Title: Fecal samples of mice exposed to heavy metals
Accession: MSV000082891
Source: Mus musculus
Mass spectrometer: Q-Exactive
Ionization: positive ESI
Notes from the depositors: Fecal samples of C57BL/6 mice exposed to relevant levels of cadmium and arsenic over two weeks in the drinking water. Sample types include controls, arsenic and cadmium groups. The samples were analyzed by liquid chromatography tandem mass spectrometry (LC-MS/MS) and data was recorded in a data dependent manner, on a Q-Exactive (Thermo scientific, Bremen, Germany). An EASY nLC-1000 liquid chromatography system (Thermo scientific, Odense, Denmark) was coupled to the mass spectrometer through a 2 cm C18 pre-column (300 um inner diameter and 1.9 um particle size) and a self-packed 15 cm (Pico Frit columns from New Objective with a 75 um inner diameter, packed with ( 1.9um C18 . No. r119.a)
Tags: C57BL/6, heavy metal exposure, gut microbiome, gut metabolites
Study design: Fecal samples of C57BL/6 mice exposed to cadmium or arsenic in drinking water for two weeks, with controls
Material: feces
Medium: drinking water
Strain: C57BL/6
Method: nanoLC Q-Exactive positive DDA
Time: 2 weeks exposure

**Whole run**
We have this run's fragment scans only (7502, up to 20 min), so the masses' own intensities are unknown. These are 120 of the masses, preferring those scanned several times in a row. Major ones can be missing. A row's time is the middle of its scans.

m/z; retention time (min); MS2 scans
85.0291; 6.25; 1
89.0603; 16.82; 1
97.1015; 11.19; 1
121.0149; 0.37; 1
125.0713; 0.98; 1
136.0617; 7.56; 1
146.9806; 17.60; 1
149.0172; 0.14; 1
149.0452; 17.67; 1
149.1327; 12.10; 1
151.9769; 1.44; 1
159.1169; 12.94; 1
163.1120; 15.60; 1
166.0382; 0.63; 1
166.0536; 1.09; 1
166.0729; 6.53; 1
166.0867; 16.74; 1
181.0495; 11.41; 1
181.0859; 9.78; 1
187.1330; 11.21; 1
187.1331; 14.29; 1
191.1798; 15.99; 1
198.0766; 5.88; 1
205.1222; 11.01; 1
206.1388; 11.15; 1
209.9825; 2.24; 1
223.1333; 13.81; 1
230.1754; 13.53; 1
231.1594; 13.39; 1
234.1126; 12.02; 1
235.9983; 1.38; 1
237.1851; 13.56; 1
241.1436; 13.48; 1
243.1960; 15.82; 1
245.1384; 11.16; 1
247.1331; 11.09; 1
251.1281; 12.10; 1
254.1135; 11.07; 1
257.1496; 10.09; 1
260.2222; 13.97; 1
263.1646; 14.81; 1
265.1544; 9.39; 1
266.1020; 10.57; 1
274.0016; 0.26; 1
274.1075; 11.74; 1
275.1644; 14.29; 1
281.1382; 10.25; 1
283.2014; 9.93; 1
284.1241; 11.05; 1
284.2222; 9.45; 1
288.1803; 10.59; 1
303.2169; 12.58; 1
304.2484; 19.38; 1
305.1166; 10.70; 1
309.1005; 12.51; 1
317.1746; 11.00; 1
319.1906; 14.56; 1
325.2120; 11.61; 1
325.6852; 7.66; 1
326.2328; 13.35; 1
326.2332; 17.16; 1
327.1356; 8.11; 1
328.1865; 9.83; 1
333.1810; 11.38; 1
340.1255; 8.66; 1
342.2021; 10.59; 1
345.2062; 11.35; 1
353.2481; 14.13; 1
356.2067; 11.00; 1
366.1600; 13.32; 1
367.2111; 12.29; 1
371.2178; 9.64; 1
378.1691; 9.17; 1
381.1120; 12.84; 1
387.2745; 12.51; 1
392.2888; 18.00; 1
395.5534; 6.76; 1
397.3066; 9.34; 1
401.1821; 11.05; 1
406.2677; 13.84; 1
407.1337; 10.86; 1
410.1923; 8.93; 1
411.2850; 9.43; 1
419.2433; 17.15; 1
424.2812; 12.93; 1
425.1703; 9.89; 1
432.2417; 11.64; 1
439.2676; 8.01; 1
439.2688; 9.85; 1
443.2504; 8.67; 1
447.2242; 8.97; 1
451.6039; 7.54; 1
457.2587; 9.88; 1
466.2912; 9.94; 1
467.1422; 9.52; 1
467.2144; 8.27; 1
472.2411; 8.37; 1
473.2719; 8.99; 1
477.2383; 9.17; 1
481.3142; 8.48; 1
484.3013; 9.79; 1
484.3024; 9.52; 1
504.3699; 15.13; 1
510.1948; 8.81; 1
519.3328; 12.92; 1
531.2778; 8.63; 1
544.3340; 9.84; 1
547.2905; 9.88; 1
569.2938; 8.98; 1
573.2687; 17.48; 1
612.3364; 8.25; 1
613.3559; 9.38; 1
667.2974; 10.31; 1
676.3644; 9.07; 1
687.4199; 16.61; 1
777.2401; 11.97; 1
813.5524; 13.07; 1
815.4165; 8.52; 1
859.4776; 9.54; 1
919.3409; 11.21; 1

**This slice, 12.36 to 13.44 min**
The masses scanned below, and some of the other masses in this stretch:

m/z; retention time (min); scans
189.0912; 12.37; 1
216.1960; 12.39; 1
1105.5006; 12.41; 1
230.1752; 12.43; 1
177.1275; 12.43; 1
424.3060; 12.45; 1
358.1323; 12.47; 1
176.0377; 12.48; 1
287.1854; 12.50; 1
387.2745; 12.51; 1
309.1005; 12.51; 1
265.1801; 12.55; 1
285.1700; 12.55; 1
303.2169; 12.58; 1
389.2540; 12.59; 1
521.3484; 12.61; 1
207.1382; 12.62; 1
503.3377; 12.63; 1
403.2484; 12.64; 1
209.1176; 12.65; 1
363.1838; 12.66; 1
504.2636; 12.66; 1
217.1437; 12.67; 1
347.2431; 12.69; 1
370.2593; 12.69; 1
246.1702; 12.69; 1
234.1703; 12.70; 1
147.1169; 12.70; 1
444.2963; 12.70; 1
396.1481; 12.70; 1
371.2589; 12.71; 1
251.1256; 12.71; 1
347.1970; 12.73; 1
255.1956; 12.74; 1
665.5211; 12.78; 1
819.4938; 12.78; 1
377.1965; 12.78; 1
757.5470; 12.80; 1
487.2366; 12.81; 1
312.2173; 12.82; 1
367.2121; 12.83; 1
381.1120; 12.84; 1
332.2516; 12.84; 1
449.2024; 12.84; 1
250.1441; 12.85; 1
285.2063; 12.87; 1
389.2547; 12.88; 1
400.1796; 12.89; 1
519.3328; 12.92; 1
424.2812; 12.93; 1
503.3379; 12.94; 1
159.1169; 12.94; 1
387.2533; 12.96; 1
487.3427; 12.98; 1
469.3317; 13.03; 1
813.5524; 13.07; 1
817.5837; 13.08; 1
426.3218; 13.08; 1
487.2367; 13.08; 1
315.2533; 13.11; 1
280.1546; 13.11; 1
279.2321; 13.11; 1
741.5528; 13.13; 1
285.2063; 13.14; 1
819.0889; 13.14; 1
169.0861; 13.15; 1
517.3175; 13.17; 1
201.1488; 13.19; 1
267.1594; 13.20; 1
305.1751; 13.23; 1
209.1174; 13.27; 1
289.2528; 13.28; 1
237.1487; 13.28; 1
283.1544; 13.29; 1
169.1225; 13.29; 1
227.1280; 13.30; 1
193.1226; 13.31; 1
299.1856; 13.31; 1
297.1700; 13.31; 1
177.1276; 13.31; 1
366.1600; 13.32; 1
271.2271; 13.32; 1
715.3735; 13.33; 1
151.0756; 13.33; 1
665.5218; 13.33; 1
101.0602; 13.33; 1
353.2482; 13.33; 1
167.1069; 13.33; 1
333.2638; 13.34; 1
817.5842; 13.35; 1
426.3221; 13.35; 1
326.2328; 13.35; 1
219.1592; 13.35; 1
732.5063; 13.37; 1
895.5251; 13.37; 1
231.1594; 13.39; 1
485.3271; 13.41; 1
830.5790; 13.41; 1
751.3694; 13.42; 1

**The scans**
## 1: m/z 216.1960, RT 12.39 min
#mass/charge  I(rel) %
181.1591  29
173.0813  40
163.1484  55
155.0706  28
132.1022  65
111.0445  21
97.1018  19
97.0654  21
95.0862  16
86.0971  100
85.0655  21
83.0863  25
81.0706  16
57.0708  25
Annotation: Composition C12H26NO2+; not identified further.
Fragment ions: m/z 181.1591 C12H21O+ loss of H2O + NH3; m/z 163.1484 C12H19+ loss of 2 H2O + NH3; m/z 97.1018 C7H13+; m/z 97.0654 C6H9O+; m/z 95.0862 C7H11+; m/z 85.0655 C5H9O+; m/z 83.0863 C6H11+; m/z 81.0706 C6H9+; m/z 57.0708 C4H9+

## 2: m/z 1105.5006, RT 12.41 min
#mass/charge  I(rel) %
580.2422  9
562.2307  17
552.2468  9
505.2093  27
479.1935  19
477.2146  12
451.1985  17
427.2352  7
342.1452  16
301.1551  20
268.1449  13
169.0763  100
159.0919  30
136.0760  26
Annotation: Ion C56H69N10O14+; neutral C56H68N10O14, RDBE 28; structure open.
Fragment ions: m/z 301.1551 C17H21N2O3+; m/z 268.1449 C16H18N3O+; m/z 169.0763 C11H9N2+; m/z 159.0919 C10H11N2+; m/z 136.0760 C8H10NO+

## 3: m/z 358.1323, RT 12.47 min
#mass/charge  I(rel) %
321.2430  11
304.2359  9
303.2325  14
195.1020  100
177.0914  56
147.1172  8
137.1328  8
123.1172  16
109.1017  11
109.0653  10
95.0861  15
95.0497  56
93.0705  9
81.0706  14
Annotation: Best ion formula, uncertain: C16H24NO6S+.
Fragment ions: m/z 195.1020 C11H15O3+; m/z 177.0914 C11H13O2+; m/z 147.1172 C11H15+; m/z 137.1328 C10H17+; m/z 123.1172 C9H15+; m/z 109.1017 C8H13+; m/z 109.0653 C7H9O+; m/z 95.0861 C7H11+; m/z 95.0497 C6H7O+; m/z 93.0705 C7H9+; m/z 81.0706 C6H9+

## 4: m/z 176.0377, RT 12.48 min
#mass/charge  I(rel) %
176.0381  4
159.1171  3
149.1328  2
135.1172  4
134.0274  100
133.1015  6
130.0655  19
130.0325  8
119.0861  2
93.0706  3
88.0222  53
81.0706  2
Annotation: Likely CC(=O)N1CSCC1C(=O)O (C6H9NO3S, [M+H]+).
Fragment ions: m/z 176.0381 C6H10NO3S+ precursor; m/z 134.0274 C4H8NO2S+ loss of C2H2O; m/z 130.0325 C5H8NOS+ loss of CH2O2; m/z 88.0222 C3H6NS+ loss of C3H4O3
Candidates for C6H9NO3S [M+H]+, with the chance of each: CC(=O)N1CSCC1C(=O)O (0.76); none of these (0.24)

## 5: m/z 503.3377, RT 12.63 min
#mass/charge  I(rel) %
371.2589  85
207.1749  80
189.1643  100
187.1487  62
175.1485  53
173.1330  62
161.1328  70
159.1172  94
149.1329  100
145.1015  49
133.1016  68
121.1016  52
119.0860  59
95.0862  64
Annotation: Low-mass fragments fit 173.1330 C13H17+, 161.1328 C12H17+, 159.1172 C12H15+, 149.1329 C11H17+, 145.1015 C11H13+, 133.1016 C10H13+, 121.1016 C9H13+, 119.0860 C9H11+, 95.0862 C7H11+.

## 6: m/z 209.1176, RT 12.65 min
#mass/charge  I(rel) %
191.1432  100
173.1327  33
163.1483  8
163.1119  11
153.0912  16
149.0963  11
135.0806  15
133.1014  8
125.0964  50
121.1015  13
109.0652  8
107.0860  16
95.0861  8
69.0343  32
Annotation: Composition C12H17O3+; not identified further.
Fragment ions: m/z 163.1119 C11H15O+ loss of CH2O2; m/z 153.0912 C9H13O2+ loss of C3H4O; m/z 149.0963 C10H13O+ loss of C2H4O2; m/z 135.0806 C9H11O+ loss of C3H6O2; m/z 133.1014 C10H13+ loss of C2H4O3; m/z 125.0964 C8H13O+ loss of C4H4O2; m/z 121.1015 C9H13+ loss of C3H4O3; m/z 109.0652 C7H9O+; m/z 107.0860 C8H11+; m/z 95.0861 C7H11+; m/z 69.0343 C4H5O+

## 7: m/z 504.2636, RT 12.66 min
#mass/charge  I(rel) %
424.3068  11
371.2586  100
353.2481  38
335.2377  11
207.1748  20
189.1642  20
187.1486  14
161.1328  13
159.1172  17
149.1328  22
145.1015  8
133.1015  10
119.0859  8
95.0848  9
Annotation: Likely formula C24H38O8S ([M+NH4]+, ion C24H42NO8S+).

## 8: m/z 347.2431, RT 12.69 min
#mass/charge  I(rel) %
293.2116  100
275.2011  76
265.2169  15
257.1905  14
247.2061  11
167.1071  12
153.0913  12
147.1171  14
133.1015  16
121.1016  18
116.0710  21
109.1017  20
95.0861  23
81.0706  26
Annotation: Likely formula C18H34O6 ([M+H]+, ion C18H35O6+). Likely class: Fatty Acyls.
Fragment ions: m/z 293.2116 C18H29O3+ loss of 3 H2O; m/z 275.2011 C18H27O2+; m/z 265.2169 C17H29O2+; m/z 257.1905 C18H25O+; m/z 247.2061 C17H27O+; m/z 167.1071 C10H15O2+; m/z 153.0913 C9H13O2+; m/z 147.1171 C11H15+; m/z 133.1015 C10H13+; m/z 121.1016 C9H13+; m/z 109.1017 C8H13+; m/z 95.0861 C7H11+; m/z 81.0706 C6H9+

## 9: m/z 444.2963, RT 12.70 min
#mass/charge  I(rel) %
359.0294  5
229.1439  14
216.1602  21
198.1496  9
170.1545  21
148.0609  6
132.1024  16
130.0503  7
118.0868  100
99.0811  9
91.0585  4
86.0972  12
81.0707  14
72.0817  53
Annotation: Best ion formula, uncertain: C23H42NO7+.
Fragment ions: m/z 229.1439 C12H21O4+; m/z 216.1602 C11H22NO3+; m/z 198.1496 C11H20NO2+; m/z 170.1545 C10H20NO+; m/z 148.0609 C5H10NO4+; m/z 132.1024 C6H14NO2+; m/z 130.0503 C5H8NO3+; m/z 118.0868 C5H12NO2+; m/z 99.0811 C6H11O+; m/z 86.0972 C5H12N+; m/z 81.0707 C6H9+; m/z 72.0817 C4H10N+

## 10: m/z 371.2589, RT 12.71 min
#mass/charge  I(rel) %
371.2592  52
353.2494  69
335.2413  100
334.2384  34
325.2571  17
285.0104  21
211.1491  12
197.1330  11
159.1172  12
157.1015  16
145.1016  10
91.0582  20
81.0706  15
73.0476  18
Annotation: Composition C24H35O3+; not identified further.

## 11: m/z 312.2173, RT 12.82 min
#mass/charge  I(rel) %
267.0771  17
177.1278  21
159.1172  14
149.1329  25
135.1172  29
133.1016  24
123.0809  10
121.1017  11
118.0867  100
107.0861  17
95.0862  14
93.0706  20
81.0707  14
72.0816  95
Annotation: Likely formula C17H29NO4 ([M+H]+, ion C17H30NO4+).
Fragment ions: m/z 177.1278 C12H17O+; m/z 159.1172 C12H15+; m/z 149.1329 C11H17+; m/z 135.1172 C10H15+; m/z 133.1016 C10H13+; m/z 123.0809 C8H11O+; m/z 121.1017 C9H13+; m/z 118.0867 C5H12NO2+; m/z 107.0861 C8H11+; m/z 95.0862 C7H11+; m/z 93.0706 C7H9+; m/z 81.0707 C6H9+; m/z 72.0816 C4H10N+
Candidates for C17H29NO4 [M+H]+, with the chance of each: CCC=CCC1C(O)CCC1CC(=O)NC(C(=O)O)C(C)C (in silico) (0.17); none of these (0.83)

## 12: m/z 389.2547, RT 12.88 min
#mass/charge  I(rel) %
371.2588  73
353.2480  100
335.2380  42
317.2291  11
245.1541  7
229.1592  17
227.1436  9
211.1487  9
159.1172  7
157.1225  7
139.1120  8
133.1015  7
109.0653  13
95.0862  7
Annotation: Low-mass fragments fit 159.1172 C12H15+, 133.1015 C10H13+, 109.0653 C7H9O+, 95.0862 C7H11+.

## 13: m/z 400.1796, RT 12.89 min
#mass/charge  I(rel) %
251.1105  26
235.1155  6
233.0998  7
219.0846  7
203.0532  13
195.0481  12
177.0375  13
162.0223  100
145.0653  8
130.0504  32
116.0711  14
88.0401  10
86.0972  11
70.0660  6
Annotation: Likely formula C19H29NO6S ([M+H]+, ion C19H30NO6S+).
Fragment ions: m/z 251.1105 C14H19O2S+; m/z 235.1155 C14H19OS+; m/z 233.0998 C14H17OS+; m/z 219.0846 C13H15OS+; m/z 203.0532 C12H11OS+; m/z 195.0481 C10H11O2S+; m/z 177.0375 C10H9OS+; m/z 162.0223 C5H8NO3S+; m/z 145.0653 C10H9O+; m/z 130.0504 C5H8NO3+; m/z 116.0711 C5H10NO2+; m/z 88.0401 C3H6NO2+; m/z 86.0972 C5H12N+; m/z 70.0660 C4H8N+

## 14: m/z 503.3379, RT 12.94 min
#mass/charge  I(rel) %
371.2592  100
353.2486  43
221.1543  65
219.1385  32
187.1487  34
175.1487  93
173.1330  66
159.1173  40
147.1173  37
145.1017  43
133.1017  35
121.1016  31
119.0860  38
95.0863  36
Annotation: Low-mass fragments fit 173.1330 C13H17+, 159.1173 C12H15+, 147.1173 C11H15+, 145.1017 C11H13+, 133.1017 C10H13+, 121.1016 C9H13+, 119.0860 C9H11+, 95.0863 C7H11+.

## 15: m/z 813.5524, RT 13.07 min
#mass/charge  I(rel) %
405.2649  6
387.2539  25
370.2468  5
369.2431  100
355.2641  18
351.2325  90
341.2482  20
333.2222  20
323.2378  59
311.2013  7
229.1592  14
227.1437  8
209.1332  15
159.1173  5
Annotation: Best ion formula, uncertain: C48H77O10+.
Fragment ions: m/z 405.2649 C24H37O5+; m/z 387.2539 C24H35O4+; m/z 369.2431 C24H33O3+; m/z 355.2641 C24H35O2+; m/z 351.2325 C24H31O2+; m/z 341.2482 C23H33O2+; m/z 333.2222 C24H29O+; m/z 323.2378 C23H31O+; m/z 311.2013 C21H27O2+; m/z 229.1592 C16H21O+; m/z 227.1437 C16H19O+; m/z 209.1332 C16H17+; m/z 159.1173 C12H15+

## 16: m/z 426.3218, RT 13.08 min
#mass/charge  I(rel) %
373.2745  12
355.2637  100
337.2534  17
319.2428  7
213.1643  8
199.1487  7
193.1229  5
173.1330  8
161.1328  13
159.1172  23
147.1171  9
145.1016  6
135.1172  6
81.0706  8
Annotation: Likely Muricholic acid, CC(CCC(=O)O)C1CCC2C3C(O)C(O)C4CC(O)CCC4(C)C3CCC12C (C24H40O5, [M+NH4]+).
Fragment ions: m/z 373.2745 C24H37O3+ loss of 2 H2O + NH3; m/z 355.2637 C24H35O2+; m/z 337.2534 C24H33O+; m/z 213.1643 C16H21+; m/z 199.1487 C15H19+; m/z 193.1229 C12H17O2+; m/z 173.1330 C13H17+; m/z 161.1328 C12H17+; m/z 159.1172 C12H15+; m/z 147.1171 C11H15+; m/z 145.1016 C11H13+; m/z 135.1172 C10H15+; m/z 81.0706 C6H9+
Candidates for C24H40O5 [M+NH4]+, with the chance of each: Muricholic acid, CC(CCC(=O)O)C1CCC2C3C(O)C(O)C4CC(O)CCC4(C)C3CCC12C (0.73); CC(CCC(=O)O)C1CCC2C3C(O)CC4CC(O)CCC4(C)C3C(O)CC12C (0.05); none of these (0.22)

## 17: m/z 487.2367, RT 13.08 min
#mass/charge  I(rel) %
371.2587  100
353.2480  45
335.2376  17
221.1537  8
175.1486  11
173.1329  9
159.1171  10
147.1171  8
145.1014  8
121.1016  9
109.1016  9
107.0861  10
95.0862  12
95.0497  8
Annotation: Best ion formula, uncertain: C24H39O8S+. A better scan would help confirm this.

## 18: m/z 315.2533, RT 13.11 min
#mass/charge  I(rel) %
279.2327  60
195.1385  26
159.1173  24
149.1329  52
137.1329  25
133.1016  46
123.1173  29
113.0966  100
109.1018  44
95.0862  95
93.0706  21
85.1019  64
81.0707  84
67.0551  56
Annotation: Mass differences fit 2 H2O to 279.2327. Low-mass fragments fit 137.1329 C10H17+, 123.1173 C9H15+, 113.0966 C7H13O+, 109.1018 C8H13+, 95.0862 C7H11+, 93.0706 C7H9+, 85.1019 C6H13+, 81.0707 C6H9+, 67.0551 C5H7+.

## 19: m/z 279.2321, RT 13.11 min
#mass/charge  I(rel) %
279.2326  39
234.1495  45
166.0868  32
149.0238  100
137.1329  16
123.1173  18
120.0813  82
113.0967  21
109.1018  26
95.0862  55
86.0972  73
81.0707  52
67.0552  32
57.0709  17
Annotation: Low-mass fragments fit 137.1329 C10H17+, 123.1173 C9H15+, 113.0967 C7H13O+, 109.1018 C8H13+, 95.0862 C7H11+, 86.0972 C5H12N+, 81.0707 C6H9+, 67.0552 C5H7+, 57.0709 C4H9+.

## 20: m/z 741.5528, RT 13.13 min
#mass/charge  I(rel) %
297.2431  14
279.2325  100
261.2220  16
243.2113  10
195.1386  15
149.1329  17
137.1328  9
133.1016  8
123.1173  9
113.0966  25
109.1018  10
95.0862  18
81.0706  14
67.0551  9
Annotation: Best ion formula, uncertain: C42H77O10+.
Fragment ions: m/z 297.2431 C18H33O3+; m/z 279.2325 C18H31O2+; m/z 261.2220 C18H29O+; m/z 243.2113 C18H27+; m/z 195.1386 C12H19O2+; m/z 149.1329 C11H17+; m/z 137.1328 C10H17+; m/z 133.1016 C10H13+; m/z 123.1173 C9H15+; m/z 113.0966 C7H13O+; m/z 109.1018 C8H13+; m/z 95.0862 C7H11+; m/z 81.0706 C6H9+; m/z 67.0551 C5H7+

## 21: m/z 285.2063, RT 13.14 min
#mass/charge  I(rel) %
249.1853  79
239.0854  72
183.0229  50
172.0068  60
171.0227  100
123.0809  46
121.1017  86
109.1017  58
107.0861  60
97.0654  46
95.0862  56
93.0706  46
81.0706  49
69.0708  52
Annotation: Composition C16H29O4+; not identified further.
Fragment ions: m/z 249.1853 C16H25O2+ loss of 2 H2O; m/z 123.0809 C8H11O+; m/z 121.1017 C9H13+; m/z 109.1017 C8H13+; m/z 107.0861 C8H11+; m/z 97.0654 C6H9O+; m/z 95.0862 C7H11+; m/z 93.0706 C7H9+; m/z 81.0706 C6H9+; m/z 69.0708 C5H9+

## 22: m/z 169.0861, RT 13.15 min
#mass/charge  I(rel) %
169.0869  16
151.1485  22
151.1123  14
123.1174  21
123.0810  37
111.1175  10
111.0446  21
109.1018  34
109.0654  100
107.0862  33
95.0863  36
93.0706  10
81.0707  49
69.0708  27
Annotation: Composition C9H13O3+; not identified further. A better scan would help confirm this.
Fragment ions: m/z 169.0869 C9H13O3+ precursor; m/z 123.0810 C8H11O+ loss of CH2O2; m/z 111.0446 C6H7O2+ loss of C3H6O; m/z 109.0654 C7H9O+ loss of C2H4O2; m/z 107.0862 C8H11+ loss of CH2O3; m/z 95.0863 C7H11+ loss of C2H2O3; m/z 93.0706 C7H9+ loss of C2H4O3; m/z 81.0707 C6H9+ loss of C3H4O3; m/z 69.0708 C5H9+

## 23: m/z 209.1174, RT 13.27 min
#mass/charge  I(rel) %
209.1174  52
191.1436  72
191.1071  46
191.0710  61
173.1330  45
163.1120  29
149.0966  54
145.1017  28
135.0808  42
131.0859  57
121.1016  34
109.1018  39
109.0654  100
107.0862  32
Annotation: Composition C12H17O3+; not identified further.
Fragment ions: m/z 209.1174 C12H17O3+ precursor; m/z 191.1071 C12H15O2+ loss of H2O; m/z 163.1120 C11H15O+ loss of CH2O2; m/z 149.0966 C10H13O+ loss of C2H4O2; m/z 145.1017 C11H13+ loss of CH2O2 + H2O; m/z 135.0808 C9H11O+ loss of C3H6O2; m/z 131.0859 C10H11+ loss of C2H6O3; m/z 121.1016 C9H13+ loss of C3H4O3; m/z 109.1018 C8H13+; m/z 109.0654 C7H9O+; m/z 107.0862 C8H11+

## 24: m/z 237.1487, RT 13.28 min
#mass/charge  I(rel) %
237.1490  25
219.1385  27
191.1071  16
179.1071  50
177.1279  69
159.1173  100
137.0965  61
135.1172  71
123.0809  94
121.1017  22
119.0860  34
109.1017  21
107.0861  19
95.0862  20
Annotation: Composition C14H21O3+; not identified further.
Fragment ions: m/z 237.1490 C14H21O3+ precursor; m/z 219.1385 C14H19O2+ loss of H2O; m/z 191.1071 C12H15O2+ loss of C2H6O; m/z 179.1071 C11H15O2+ loss of C3H6O; m/z 177.1279 C12H17O+ loss of C2H4O2; m/z 159.1173 C12H15+ loss of C2H6O3; m/z 137.0965 C9H13O+; m/z 135.1172 C10H15+; m/z 123.0809 C8H11O+; m/z 121.1017 C9H13+; m/z 119.0860 C9H11+; m/z 109.1017 C8H13+; m/z 107.0861 C8H11+; m/z 95.0862 C7H11+

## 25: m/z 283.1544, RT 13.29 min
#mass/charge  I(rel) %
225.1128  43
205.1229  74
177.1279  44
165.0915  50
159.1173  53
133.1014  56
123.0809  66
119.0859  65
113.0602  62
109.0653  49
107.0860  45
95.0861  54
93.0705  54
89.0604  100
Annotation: Composition C15H23O5+; not identified further.
Fragment ions: m/z 225.1128 C12H17O4+ loss of C3H6O; m/z 205.1229 C13H17O2+ loss of C2H6O3; m/z 177.1279 C12H17O+; m/z 165.0915 C10H13O2+; m/z 159.1173 C12H15+; m/z 133.1014 C10H13+; m/z 123.0809 C8H11O+; m/z 119.0859 C9H11+; m/z 113.0602 C6H9O2+; m/z 109.0653 C7H9O+; m/z 107.0860 C8H11+; m/z 95.0861 C7H11+; m/z 93.0705 C7H9+; m/z 89.0604 C4H9O2+

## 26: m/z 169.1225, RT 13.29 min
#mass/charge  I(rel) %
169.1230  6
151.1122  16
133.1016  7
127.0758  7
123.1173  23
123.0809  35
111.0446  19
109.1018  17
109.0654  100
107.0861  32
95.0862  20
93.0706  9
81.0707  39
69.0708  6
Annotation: Composition C10H17O2+; not identified further.
Fragment ions: m/z 169.1230 C10H17O2+ precursor; m/z 151.1122 C10H15O+ loss of H2O; m/z 133.1016 C10H13+ loss of 2 H2O; m/z 127.0758 C7H11O2+ loss of C3H6; m/z 123.1173 C9H15+ loss of CH2O2; m/z 123.0809 C8H11O+ loss of C2H6O; m/z 111.0446 C6H7O2+ loss of C4H10; m/z 109.1018 C8H13+ loss of C2H4O2; m/z 109.0654 C7H9O+ loss of C3H8O; m/z 107.0861 C8H11+ loss of C2H6O2; m/z 95.0862 C7H11+ loss of C3H6O2; m/z 93.0706 C7H9+ loss of C3H8O2; m/z 81.0707 C6H9+ loss of C4H8O2; m/z 69.0708 C5H9+

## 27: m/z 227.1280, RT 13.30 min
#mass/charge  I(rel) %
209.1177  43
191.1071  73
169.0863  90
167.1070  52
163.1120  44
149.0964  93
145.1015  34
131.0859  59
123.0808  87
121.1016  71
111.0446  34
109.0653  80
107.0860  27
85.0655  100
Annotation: Composition C12H19O4+; not identified further.
Fragment ions: m/z 209.1177 C12H17O3+ loss of H2O; m/z 191.1071 C12H15O2+ loss of 2 H2O; m/z 169.0863 C9H13O3+ loss of C3H6O; m/z 167.1070 C10H15O2+ loss of C2H4O2; m/z 163.1120 C11H15O+ loss of CH2O2 + H2O; m/z 149.0964 C10H13O+ loss of C2H6O3; m/z 145.1015 C11H13+; m/z 131.0859 C10H11+; m/z 123.0808 C8H11O+; m/z 121.1016 C9H13+; m/z 111.0446 C6H7O2+; m/z 109.0653 C7H9O+; m/z 107.0860 C8H11+; m/z 85.0655 C5H9O+

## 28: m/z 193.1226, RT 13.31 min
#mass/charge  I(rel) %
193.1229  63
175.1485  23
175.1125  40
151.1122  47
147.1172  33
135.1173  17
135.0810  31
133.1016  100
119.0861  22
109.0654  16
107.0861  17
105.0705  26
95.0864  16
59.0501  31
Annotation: Composition C12H17O2+; not identified further.
Fragment ions: m/z 193.1229 C12H17O2+ precursor; m/z 175.1125 C12H15O+ loss of H2O; m/z 151.1122 C10H15O+ loss of C2H2O; m/z 147.1172 C11H15+ loss of CH2O2; m/z 135.1173 C10H15+ loss of C2H2O2; m/z 135.0810 C9H11O+ loss of C3H6O; m/z 133.1016 C10H13+ loss of C2H4O2; m/z 119.0861 C9H11+ loss of C3H6O2; m/z 109.0654 C7H9O+ loss of C5H8O; m/z 107.0861 C8H11+ loss of C4H6O2; m/z 105.0705 C8H9+ loss of C4H8O2; m/z 95.0864 C7H11+ loss of C5H6O2; m/z 59.0501 C3H7O+

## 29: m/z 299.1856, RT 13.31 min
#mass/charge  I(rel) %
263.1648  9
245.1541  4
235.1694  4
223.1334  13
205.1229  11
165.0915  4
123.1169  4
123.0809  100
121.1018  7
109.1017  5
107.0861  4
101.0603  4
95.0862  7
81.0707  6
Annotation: Composition C16H27O5+; not identified further.
Fragment ions: m/z 263.1648 C16H23O3+ loss of 2 H2O; m/z 245.1541 C16H21O2+ loss of 3 H2O; m/z 235.1694 C15H23O2+ loss of CH2O2 + H2O; m/z 223.1334 C13H19O3+ loss of C3H8O2; m/z 205.1229 C13H17O2+; m/z 123.1169 C9H15+; m/z 123.0809 C8H11O+; m/z 121.1018 C9H13+; m/z 109.1017 C8H13+; m/z 101.0603 C5H9O2+; m/z 95.0862 C7H11+; m/z 81.0707 C6H9+

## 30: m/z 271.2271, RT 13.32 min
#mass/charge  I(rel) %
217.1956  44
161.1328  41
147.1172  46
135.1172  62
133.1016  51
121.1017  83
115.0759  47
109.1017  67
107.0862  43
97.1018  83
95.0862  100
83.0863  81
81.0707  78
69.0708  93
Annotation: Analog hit: FA 18:2;O | [M+H]+ | delta -26.0157 | -C2H2. Ion C16H31O3+, neutral C16H30O3. Most simply C2H2 fewer, position undetermined. Treat the relationship as a lead only.
Fragment ions: m/z 217.1956 C16H25+ loss of 3 H2O; m/z 147.1172 C11H15+; m/z 135.1172 C10H15+; m/z 133.1016 C10H13+; m/z 121.1017 C9H13+; m/z 109.1017 C8H13+; m/z 107.0862 C8H11+; m/z 97.1018 C7H13+; m/z 95.0862 C7H11+; m/z 83.0863 C6H11+; m/z 81.0707 C6H9+; m/z 69.0708 C5H9+

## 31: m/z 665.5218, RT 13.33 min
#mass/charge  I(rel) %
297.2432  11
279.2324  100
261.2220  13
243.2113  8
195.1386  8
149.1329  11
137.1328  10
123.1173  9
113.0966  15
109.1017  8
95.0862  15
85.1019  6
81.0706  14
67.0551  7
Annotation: Best ion formula, uncertain: C36H73O10+.
Fragment ions: m/z 297.2432 C18H33O3+; m/z 279.2324 C18H31O2+; m/z 261.2220 C18H29O+; m/z 243.2113 C18H27+; m/z 195.1386 C12H19O2+; m/z 149.1329 C11H17+; m/z 137.1328 C10H17+; m/z 123.1173 C9H15+; m/z 113.0966 C7H13O+; m/z 109.1017 C8H13+; m/z 95.0862 C7H11+; m/z 85.1019 C6H13+; m/z 81.0706 C6H9+; m/z 67.0551 C5H7+

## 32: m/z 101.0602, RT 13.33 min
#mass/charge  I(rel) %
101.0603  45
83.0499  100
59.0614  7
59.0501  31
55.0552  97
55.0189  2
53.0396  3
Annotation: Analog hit: a known compound | Cc1cc(O)c(C)o1 | [M+H]+ | delta -12.0000 | -C. Formula C5H8O2, [M+H]+. The formula is firmer than the structure.
Fragment ions: m/z 101.0603 C5H9O2+ precursor; m/z 83.0499 C5H7O+ loss of H2O; m/z 59.0501 C3H7O+ loss of C2H2O; m/z 55.0552 C4H7+ loss of CH2O2; m/z 55.0189 C3H3O+ loss of C2H6O; m/z 53.0396 C4H5+ loss of CH4O2

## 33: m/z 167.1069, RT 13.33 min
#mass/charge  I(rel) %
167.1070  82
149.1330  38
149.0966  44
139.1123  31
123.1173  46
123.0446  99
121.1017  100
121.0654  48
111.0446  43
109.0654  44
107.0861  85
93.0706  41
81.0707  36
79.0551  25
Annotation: Composition C10H15O2+; not identified further.
Fragment ions: m/z 167.1070 C10H15O2+ precursor; m/z 149.0966 C10H13O+ loss of H2O; m/z 139.1123 C9H15O+ loss of CO; m/z 123.1173 C9H15+ loss of CO2; m/z 123.0446 C7H7O2+ loss of C3H8; m/z 121.1017 C9H13+ loss of CH2O2; m/z 121.0654 C8H9O+ loss of C2H6O; m/z 111.0446 C6H7O2+ loss of C4H8; m/z 109.0654 C7H9O+ loss of C3H6O; m/z 107.0861 C8H11+ loss of C2H4O2; m/z 93.0706 C7H9+ loss of C3H6O2; m/z 81.0707 C6H9+ loss of C4H6O2; m/z 79.0551 C6H7+ loss of C4H8O2

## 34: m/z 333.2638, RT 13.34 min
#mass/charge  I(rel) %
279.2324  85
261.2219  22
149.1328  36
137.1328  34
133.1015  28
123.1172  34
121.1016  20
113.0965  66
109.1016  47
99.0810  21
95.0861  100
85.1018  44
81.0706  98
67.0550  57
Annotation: Likely formula C18H36O5 ([M+H]+, ion C18H37O5+).
Fragment ions: m/z 279.2324 C18H31O2+ loss of 3 H2O; m/z 261.2219 C18H29O+; m/z 149.1328 C11H17+; m/z 137.1328 C10H17+; m/z 133.1015 C10H13+; m/z 123.1172 C9H15+; m/z 121.1016 C9H13+; m/z 113.0965 C7H13O+; m/z 109.1016 C8H13+; m/z 99.0810 C6H11O+; m/z 95.0861 C7H11+; m/z 85.1018 C6H13+; m/z 81.0706 C6H9+; m/z 67.0550 C5H7+
Candidates for C18H36O5 [M+H]+, with the chance of each: CCCCCC(O)C(O)CC(O)CCCCCCCCC(=O)O (in silico) (0.05); 9,10,13-trihydroxystearic acid, CCCCCC(O)CCC(O)C(O)CCCCCCCC(=O)O (0.04); 9,12,13-trihydroxyoctadecanoic acid, CCCCCC(O)C(O)CCC(O)CCCCCCCC(=O)O (in silico) (0.03); none of these (0.88)

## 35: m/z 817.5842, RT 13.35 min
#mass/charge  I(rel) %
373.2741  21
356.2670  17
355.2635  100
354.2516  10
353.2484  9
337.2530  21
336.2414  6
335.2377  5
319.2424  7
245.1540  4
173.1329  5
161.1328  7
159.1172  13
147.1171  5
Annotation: Composition C48H81O10+; not identified further. Likely class: Steroids and steroid derivatives.
Fragment ions: m/z 373.2741 C24H37O3+; m/z 355.2635 C24H35O2+; m/z 353.2484 C24H33O2+; m/z 337.2530 C24H33O+; m/z 335.2377 C24H31O+; m/z 319.2424 C24H31+; m/z 245.1540 C16H21O2+; m/z 173.1329 C13H17+; m/z 161.1328 C12H17+; m/z 159.1172 C12H15+; m/z 147.1171 C11H15+

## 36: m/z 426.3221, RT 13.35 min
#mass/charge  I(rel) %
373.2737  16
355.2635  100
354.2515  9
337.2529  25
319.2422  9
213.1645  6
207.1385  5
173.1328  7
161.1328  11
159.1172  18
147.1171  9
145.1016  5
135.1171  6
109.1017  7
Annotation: Likely Muricholic acid, CC(CCC(=O)O)C1CCC2C3C(O)C(O)C4CC(O)CCC4(C)C3CCC12C (C24H40O5, [M+NH4]+). Likely class: Steroids and steroid derivatives.
Fragment ions: m/z 373.2737 C24H37O3+ loss of 2 H2O + NH3; m/z 355.2635 C24H35O2+; m/z 337.2529 C24H33O+; m/z 213.1645 C16H21+; m/z 207.1385 C13H19O2+; m/z 173.1328 C13H17+; m/z 161.1328 C12H17+; m/z 159.1172 C12H15+; m/z 147.1171 C11H15+; m/z 145.1016 C11H13+; m/z 135.1171 C10H15+; m/z 109.1017 C8H13+
Candidates for C24H40O5 [M+NH4]+, with the chance of each: Muricholic acid, CC(CCC(=O)O)C1CCC2C3C(O)C(O)C4CC(O)CCC4(C)C3CCC12C (0.72); CC(CCC(=O)O)C1CCC2C3C(O)CC4CC(O)CCC4(C)C3C(O)CC12C (0.05); none of these (0.23)

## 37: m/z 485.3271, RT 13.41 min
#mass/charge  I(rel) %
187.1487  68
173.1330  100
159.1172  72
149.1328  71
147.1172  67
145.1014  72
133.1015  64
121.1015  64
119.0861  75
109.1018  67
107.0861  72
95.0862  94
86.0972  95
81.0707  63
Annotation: Low-mass fragments fit 173.1330 C13H17+, 159.1172 C12H15+, 149.1328 C11H17+, 147.1172 C11H15+, 145.1014 C11H13+, 133.1015 C10H13+, 121.1015 C9H13+, 119.0861 C9H11+, 109.1018 C8H13+, 107.0861 C8H11+, 95.0862 C7H11+, 86.0972 C5H12N+, 81.0707 C6H9+.

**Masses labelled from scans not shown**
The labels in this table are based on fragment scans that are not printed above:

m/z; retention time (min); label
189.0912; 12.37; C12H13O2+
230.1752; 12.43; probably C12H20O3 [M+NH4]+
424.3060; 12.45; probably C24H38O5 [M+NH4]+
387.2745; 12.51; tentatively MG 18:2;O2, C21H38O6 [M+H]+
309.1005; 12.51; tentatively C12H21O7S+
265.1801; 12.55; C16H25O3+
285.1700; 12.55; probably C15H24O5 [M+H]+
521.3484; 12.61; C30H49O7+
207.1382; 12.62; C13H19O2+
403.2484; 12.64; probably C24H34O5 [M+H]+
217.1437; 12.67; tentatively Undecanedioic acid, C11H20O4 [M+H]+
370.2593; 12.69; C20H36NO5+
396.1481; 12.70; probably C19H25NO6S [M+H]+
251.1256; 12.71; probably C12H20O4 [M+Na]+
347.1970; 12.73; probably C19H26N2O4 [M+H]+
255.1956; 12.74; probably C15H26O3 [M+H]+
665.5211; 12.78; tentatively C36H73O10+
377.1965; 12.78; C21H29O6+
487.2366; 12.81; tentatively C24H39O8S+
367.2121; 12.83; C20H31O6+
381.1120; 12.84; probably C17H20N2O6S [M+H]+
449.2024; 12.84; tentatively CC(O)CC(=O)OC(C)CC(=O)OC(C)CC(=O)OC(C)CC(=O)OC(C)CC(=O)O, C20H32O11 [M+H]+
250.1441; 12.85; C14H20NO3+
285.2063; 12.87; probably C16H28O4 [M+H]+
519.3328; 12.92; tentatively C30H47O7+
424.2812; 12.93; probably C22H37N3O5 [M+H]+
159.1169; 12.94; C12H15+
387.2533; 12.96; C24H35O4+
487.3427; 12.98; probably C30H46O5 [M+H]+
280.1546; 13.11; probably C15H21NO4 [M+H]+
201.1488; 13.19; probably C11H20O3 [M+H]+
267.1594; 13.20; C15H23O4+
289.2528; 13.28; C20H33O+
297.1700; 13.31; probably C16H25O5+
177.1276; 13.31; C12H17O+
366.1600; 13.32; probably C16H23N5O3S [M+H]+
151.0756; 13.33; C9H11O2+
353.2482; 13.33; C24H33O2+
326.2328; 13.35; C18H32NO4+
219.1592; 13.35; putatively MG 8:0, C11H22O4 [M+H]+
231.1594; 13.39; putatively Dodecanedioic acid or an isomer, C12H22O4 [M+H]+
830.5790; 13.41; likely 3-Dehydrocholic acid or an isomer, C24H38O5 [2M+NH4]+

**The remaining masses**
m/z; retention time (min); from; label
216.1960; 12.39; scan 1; C12H26NO2+
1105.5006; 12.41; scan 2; C56H69N10O14+
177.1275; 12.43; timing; probably [M+H-2H2O]+ of the molecule that gives 230.1752 (C12H20O3)
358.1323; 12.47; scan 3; tentatively C16H24NO6S+
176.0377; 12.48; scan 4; likely CC(=O)N1CSCC1C(=O)O, C6H9NO3S [M+H]+
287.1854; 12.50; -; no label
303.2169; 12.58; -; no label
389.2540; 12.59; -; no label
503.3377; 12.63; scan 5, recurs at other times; no label (perhaps background, or a peak's tail)
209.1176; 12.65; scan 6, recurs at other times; C12H17O3+ (perhaps background, or a peak's tail)
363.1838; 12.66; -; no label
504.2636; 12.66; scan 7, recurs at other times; probably C24H38O8S [M+NH4]+ (perhaps background, or a peak's tail)
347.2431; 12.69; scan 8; probably C18H34O6 [M+H]+
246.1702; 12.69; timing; probably [M+NH4]+ of the molecule that gives 251.1256 (C12H20O4)
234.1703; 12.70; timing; probably [M+NH4]+ of the molecule that gives 217.1437 (tentatively Undecanedioic acid)
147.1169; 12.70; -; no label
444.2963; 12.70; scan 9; tentatively C23H42NO7+
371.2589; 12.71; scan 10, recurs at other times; probably C24H35O3+ (perhaps background, or a peak's tail)
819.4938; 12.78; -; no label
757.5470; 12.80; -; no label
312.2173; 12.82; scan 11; probably C17H29NO4 [M+H]+
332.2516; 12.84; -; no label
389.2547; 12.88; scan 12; no label
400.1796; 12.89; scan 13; probably C19H29NO6S [M+H]+
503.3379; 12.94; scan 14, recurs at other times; no label (perhaps background, or a peak's tail)
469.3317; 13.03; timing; probably [M+H-H2O]+ of the molecule that gives 487.3427 (C30H46O5)
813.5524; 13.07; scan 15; tentatively C48H77O10+
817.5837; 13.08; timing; probably [2M+H]+ of the molecule that gives 426.3218 (likely Muricholic acid)
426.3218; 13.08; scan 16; likely Muricholic acid, C24H40O5 [M+NH4]+
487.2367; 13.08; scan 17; tentatively C24H39O8S+
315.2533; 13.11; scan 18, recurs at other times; no label (perhaps background, or a peak's tail)
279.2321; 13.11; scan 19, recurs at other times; no label (perhaps background, or a peak's tail)
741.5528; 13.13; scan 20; tentatively C42H77O10+
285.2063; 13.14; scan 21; C16H29O4+
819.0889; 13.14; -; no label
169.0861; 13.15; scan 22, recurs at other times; probably C9H13O3+ (perhaps background, or a peak's tail)
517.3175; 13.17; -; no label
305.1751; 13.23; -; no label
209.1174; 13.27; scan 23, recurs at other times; C12H17O3+ (perhaps background, or a peak's tail)
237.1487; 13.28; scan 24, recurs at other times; C14H21O3+ (perhaps background, or a peak's tail)
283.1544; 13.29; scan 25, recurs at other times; C15H23O5+ (perhaps background, or a peak's tail)
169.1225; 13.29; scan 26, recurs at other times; C10H17O2+ (perhaps background, or a peak's tail)
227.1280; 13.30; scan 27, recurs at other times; C12H19O4+ (perhaps background, or a peak's tail)
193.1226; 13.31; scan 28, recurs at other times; C12H17O2+ (perhaps background, or a peak's tail)
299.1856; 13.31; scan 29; C16H27O5+
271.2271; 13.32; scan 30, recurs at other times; probably C16H30O3 [M+H]+ (perhaps background, or a peak's tail)
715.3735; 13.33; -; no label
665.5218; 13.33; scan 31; tentatively C36H73O10+
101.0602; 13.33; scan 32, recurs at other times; probably C5H8O2 [M+H]+ (perhaps background, or a peak's tail)
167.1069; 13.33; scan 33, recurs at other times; C10H15O2+ (perhaps background, or a peak's tail)
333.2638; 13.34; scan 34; probably C18H36O5 [M+H]+
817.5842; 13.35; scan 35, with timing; probably [2M+H]+ of the molecule that gives 426.3221 (likely Muricholic acid)
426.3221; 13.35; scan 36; likely Muricholic acid, C24H40O5 [M+NH4]+
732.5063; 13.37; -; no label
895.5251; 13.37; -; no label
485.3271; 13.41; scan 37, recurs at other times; no label (perhaps background, or a peak's tail)
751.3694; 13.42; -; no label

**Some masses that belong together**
- At 12.43 min, 2 masses probably come from one molecule, C12H20O3: 230.1752 [M+NH4]+ and 177.1275 [M+H-2H2O]+.
- At 12.67 min, 2 masses probably come from one molecule, tentatively Undecanedioic acid (C11H20O4): 217.1437 [M+H]+ and 234.1703 [M+NH4]+.
- At 12.71 min, 2 masses probably come from one molecule, C12H20O4: 251.1256 [M+Na]+ and 246.1702 [M+NH4]+.
- At 12.98 min, 2 masses probably come from one molecule, C30H46O5: 487.3427 [M+H]+ and 469.3317 [M+H-H2O]+.
- At 13.08 min, 2 masses probably come from one molecule, likely Muricholic acid (C24H40O5): 426.3218 [M+NH4]+ and 817.5837 [2M+H]+.
- At 13.35 min, 2 masses probably come from one molecule, likely Muricholic acid (C24H40O5): 426.3221 [M+NH4]+ and 817.5842 [2M+H]+.